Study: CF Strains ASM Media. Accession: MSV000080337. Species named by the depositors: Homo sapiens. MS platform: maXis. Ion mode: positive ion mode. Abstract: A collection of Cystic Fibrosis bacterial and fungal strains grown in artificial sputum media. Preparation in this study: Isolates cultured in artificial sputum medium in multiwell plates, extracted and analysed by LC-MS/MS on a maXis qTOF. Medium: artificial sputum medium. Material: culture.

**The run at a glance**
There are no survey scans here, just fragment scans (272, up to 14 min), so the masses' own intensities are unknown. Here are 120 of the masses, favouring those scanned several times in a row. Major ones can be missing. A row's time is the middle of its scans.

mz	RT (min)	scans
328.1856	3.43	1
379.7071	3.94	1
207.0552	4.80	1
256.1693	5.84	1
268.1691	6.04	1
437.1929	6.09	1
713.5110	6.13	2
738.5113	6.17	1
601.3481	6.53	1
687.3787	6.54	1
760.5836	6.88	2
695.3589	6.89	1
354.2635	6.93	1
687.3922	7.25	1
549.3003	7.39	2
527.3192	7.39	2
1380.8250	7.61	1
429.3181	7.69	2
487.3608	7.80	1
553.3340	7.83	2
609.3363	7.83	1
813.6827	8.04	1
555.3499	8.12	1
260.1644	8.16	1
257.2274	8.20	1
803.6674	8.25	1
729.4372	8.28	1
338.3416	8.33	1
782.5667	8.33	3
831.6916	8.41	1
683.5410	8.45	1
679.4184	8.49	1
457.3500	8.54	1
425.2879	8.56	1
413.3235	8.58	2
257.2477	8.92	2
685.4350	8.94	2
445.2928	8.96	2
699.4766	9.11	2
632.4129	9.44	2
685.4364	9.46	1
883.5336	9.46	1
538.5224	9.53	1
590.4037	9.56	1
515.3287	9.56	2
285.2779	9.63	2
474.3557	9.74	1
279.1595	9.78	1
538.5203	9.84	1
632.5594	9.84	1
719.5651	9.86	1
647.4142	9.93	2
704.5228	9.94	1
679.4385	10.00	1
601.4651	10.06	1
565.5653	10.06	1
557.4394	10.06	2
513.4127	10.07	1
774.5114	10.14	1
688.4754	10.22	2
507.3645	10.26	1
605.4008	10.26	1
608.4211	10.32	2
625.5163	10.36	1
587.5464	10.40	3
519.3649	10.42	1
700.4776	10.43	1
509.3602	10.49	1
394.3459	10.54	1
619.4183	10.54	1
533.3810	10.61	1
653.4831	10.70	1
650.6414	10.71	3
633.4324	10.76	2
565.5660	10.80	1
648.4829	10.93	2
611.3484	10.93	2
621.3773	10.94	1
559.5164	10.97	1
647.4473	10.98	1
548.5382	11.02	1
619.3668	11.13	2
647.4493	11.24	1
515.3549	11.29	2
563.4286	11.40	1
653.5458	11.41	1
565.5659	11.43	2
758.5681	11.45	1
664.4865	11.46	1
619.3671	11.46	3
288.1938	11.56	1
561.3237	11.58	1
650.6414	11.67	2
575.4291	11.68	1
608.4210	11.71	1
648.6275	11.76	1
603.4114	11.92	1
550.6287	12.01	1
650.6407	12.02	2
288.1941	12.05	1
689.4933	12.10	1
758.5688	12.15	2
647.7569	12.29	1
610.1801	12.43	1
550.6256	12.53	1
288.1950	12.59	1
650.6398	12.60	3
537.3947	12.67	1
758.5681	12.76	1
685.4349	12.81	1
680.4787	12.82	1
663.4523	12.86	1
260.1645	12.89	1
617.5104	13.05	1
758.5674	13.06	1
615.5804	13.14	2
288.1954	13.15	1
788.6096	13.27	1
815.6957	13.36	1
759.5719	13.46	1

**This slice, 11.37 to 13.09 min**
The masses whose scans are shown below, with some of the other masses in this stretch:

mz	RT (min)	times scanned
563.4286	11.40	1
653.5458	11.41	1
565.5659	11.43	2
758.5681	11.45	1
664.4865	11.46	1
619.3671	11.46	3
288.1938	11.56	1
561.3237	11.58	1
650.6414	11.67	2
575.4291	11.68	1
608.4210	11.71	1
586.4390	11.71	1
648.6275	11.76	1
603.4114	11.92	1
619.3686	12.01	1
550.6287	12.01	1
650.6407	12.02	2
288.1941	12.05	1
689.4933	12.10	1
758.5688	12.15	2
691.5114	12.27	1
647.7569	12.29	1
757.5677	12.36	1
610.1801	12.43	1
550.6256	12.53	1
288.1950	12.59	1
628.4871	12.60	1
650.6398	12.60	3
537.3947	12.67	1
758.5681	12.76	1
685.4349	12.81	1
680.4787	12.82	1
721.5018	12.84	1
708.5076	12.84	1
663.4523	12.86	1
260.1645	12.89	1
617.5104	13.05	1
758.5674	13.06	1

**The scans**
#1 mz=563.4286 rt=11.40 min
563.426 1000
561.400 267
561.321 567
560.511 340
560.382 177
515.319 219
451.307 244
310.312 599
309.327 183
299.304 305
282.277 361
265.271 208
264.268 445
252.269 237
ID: Tentative composition C29H59N2O8+. This scan alone may not settle the call.

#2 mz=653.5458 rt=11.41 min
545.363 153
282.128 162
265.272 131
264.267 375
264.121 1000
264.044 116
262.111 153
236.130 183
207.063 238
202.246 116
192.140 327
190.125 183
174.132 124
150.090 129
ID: Tentative composition C38H73N2O6+. This ion alone may not settle the call. Confidence 0.71.
Fragment ions: 264.121 C14H18NO4+; 264.267 C18H34N+

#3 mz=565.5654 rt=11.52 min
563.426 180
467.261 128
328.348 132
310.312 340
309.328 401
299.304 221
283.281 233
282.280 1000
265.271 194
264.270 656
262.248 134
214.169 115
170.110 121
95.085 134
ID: Tentatively N-[2-(hexadecanoylamino)ethyl]octadecanamide, CCCCCCCCCCCCCCCCCC(=O)NCCNC(=O)CCCCCCCCCCCCCCC or a related isomer (C36H72N2O2, [M+H]+). This scan alone may not settle the call. Confidence 0.60.
Fragment ions: 95.085 C7H11+; 264.270 C18H34N+; 282.280 C18H36NO+; 299.304 C18H39N2O+; 309.328 C20H41N2+; 310.312 C20H40NO+

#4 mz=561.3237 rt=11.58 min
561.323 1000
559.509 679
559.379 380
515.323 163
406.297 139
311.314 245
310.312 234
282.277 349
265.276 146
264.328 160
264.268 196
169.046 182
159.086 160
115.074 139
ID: Not annotated.

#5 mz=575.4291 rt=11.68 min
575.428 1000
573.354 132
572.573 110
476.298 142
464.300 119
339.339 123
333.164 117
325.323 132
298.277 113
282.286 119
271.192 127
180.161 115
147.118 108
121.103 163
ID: Tentative composition C33H60NaO6+. This scan alone may not settle the call.

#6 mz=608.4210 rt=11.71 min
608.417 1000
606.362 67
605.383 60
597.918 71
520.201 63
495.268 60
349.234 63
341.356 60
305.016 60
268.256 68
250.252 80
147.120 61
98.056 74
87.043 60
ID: Tentative composition C38H55N3NaO2+. This ion alone may not settle the call.

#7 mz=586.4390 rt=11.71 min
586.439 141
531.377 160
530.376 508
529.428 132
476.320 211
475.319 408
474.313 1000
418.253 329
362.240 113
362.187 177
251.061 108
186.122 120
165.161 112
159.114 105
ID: Tentative composition C38H56N3O2+. This scan alone may not settle the call. Confidence 0.88.
Fragment ions: 159.114 C7H15N2O2+; 362.187 C22H24N3O2+; 474.313 C30H40N3O2+; 530.376 C34H48N3O2+ loss of C4H8; 586.439 C38H56N3O2+ precursor

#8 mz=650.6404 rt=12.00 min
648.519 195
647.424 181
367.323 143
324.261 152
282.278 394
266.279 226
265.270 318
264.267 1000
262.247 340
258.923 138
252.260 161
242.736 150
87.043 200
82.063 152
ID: A weak lead: Cer 42:1;O2, C42H83NO3, [M+H]+. Much of the strong signal is not assigned to this ion.

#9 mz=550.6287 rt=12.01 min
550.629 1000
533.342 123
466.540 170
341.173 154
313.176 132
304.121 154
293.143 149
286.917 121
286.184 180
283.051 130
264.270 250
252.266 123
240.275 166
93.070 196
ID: Tentative composition C38H80N+. Much of the strong signal is not assigned to this ion.

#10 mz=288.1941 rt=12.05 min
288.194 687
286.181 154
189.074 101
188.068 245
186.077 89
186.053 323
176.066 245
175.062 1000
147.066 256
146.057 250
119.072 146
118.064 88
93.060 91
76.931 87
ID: Tentative composition C18H26NO2+.

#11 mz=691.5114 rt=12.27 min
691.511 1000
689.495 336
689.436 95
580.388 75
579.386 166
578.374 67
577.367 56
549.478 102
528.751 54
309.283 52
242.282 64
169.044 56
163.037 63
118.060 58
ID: Tentative composition C39H72NaO8+. This ion alone may not settle the call.

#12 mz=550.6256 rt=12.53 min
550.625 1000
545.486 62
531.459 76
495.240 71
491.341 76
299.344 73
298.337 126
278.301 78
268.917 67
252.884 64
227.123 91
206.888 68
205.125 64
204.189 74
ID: Tentative composition C38H80N+. This scan alone may not settle the call.

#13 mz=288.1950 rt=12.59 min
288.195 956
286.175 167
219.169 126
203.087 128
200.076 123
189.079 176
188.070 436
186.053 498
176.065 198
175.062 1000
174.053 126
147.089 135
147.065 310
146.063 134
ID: Composition C18H26NO2+; not identified further. Much of the strong signal is not assigned to this ion.

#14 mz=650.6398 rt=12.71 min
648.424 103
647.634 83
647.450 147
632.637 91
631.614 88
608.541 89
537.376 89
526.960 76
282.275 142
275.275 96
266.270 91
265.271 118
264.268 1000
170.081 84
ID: C42H84NO3+; most likely C42H83NO3 as [M+H]+. No structure assigned. Confidence 0.77. Class: Sphingolipids. This scan alone may not settle the call.
Fragment ions: 264.268 C18H34N+; 275.275 C20H35+; 632.637 C42H82NO2+ loss of H2O

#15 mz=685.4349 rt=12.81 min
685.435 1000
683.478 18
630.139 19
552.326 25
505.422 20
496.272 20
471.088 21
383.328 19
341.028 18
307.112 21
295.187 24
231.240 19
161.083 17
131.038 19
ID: Composition C42H63NaO4P+; not identified further. This ion alone may not settle the call.

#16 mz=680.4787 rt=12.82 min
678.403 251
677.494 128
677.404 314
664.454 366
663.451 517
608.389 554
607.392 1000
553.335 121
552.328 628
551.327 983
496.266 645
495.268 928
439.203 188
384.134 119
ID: Tentative composition C42H67NO4P+. Confidence 0.63.
Fragment ions: 384.134 C21H23NO4P+; 439.203 C26H32O4P+; 495.268 C30H40O4P+; 496.266 C29H39NO4P+; 551.327 C34H48O4P+; 552.328 C33H47NO4P+; 607.392 C38H56O4P+ loss of C4H11N; 608.389 C37H55NO4P+ loss of C5H12; 663.451 C42H64O4P+ loss of NH3; 664.454 C41H63NO4P+ loss of CH4

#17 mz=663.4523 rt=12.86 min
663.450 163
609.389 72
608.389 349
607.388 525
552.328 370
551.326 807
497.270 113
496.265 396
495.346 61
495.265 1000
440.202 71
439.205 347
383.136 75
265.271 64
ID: Level 2: Tris(2,4-di-tert-butylphenyl)phosphate | C42H63O4P | [M+H]+ | CC(C)(C)c1ccc(OP(=O)(Oc2ccc(C(C)(C)C)cc2C(C)(C)C)Oc2ccc(C(C)(C)C)cc2C(C)(C)C)c(C(C)(C)C)c1 Regioisomers cannot be ruled out by MS2. Class: Organic phosphoric acids and derivatives.
Fragment ions: 439.205 C26H32O4P+; 495.265 C30H40O4P+; 551.326 C34H48O4P+; 607.388 C38H56O4P+ loss of C4H8; 663.450 C42H64O4P+ precursor

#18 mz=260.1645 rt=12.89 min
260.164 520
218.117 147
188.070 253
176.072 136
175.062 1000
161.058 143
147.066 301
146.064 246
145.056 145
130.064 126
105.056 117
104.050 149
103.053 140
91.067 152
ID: Tentatively 2-heptyl-3-hydroxy-4(1H)-Quinolone, CCCCCCCc1nc2ccccc2c(O)c1O (C16H21NO2, [M+H]+). Confidence 0.54. Class: Quinolines and derivatives.
Chance of each structure for C16H21NO2 [M+H]+: 2-heptyl-3-hydroxy-4(1H)-Quinolone, CCCCCCCc1nc2ccccc2c(O)c1O, p=0.54; not listed, p=0.46
Fragment ions: 104.050 C7H6N+; 161.058 C10H9O2+ loss of C6H13N; 176.072 C10H10NO2+ loss of C6H12; 188.070 C11H10NO2+ loss of C5H12; 218.117 C13H16NO2+ loss of C3H6; 260.164 C16H22NO2+ precursor

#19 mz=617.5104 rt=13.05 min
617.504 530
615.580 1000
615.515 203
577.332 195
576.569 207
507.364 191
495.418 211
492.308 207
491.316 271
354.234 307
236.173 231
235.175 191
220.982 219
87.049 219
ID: Unassigned.

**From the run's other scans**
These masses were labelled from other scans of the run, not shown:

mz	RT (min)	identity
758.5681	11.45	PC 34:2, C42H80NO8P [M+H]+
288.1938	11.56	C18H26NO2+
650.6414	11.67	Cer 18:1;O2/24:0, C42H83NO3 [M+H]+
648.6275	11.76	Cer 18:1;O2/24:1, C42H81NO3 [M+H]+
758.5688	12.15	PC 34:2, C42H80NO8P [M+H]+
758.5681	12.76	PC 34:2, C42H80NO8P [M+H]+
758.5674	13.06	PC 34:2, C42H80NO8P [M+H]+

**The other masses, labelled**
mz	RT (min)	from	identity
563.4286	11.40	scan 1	tentatively C29H59N2O8+
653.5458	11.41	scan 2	tentatively C38H73N2O6+
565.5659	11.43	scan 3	tentatively N-[2-(hexadecanoylamino)ethyl]octadecanamide or an isomer, C36H72N2O2 [M+H]+, usually a lab contaminant
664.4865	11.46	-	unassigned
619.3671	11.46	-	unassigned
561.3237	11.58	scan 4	unassigned
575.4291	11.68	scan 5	tentatively C33H60NaO6+
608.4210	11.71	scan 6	tentatively C38H55N3NaO2+
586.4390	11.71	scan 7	tentatively C38H56N3O2+
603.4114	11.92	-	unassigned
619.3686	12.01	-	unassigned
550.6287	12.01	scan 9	tentatively C38H80N+ (the spectrum may be mixed)
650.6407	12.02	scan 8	tentatively Cer 42:1;O2, C42H83NO3 [M+H]+ (the spectrum may be mixed)
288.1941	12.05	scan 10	tentatively C18H26NO2+
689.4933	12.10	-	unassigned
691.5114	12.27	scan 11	tentatively C39H72NaO8+
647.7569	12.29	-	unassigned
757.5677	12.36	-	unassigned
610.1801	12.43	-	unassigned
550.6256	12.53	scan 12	tentatively C38H80N+
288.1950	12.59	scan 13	probably C18H26NO2+ (the spectrum may be mixed)
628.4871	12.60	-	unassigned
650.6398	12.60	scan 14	probably C42H83NO3 [M+H]+
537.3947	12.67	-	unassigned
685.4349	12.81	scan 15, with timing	probably [M+Na]+ of the molecule that gives 663.4523 (putatively Tris(2,4-di-tert-butylphenyl)phosphate), usually a lab contaminant
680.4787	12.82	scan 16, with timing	probably [M+NH4]+ of the molecule that gives 663.4523 (putatively Tris(2,4-di-tert-butylphenyl)phosphate), usually a lab contaminant
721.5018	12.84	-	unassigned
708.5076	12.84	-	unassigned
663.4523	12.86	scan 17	putatively Tris(2,4-di-tert-butylphenyl)phosphate, C42H63O4P [M+H]+, usually a lab contaminant
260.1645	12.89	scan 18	tentatively 2-heptyl-3-hydroxy-4(1H)-Quinolone, C16H21NO2 [M+H]+
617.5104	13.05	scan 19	unassigned

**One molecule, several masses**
- At 12.86 min, 3 masses probably come from one molecule, putatively Tris(2,4-di-tert-butylphenyl)phosphate (C42H63O4P), usually a lab contaminant: 663.4523 [M+H]+, 685.4349 [M+Na]+ and 680.4787 [M+NH4]+.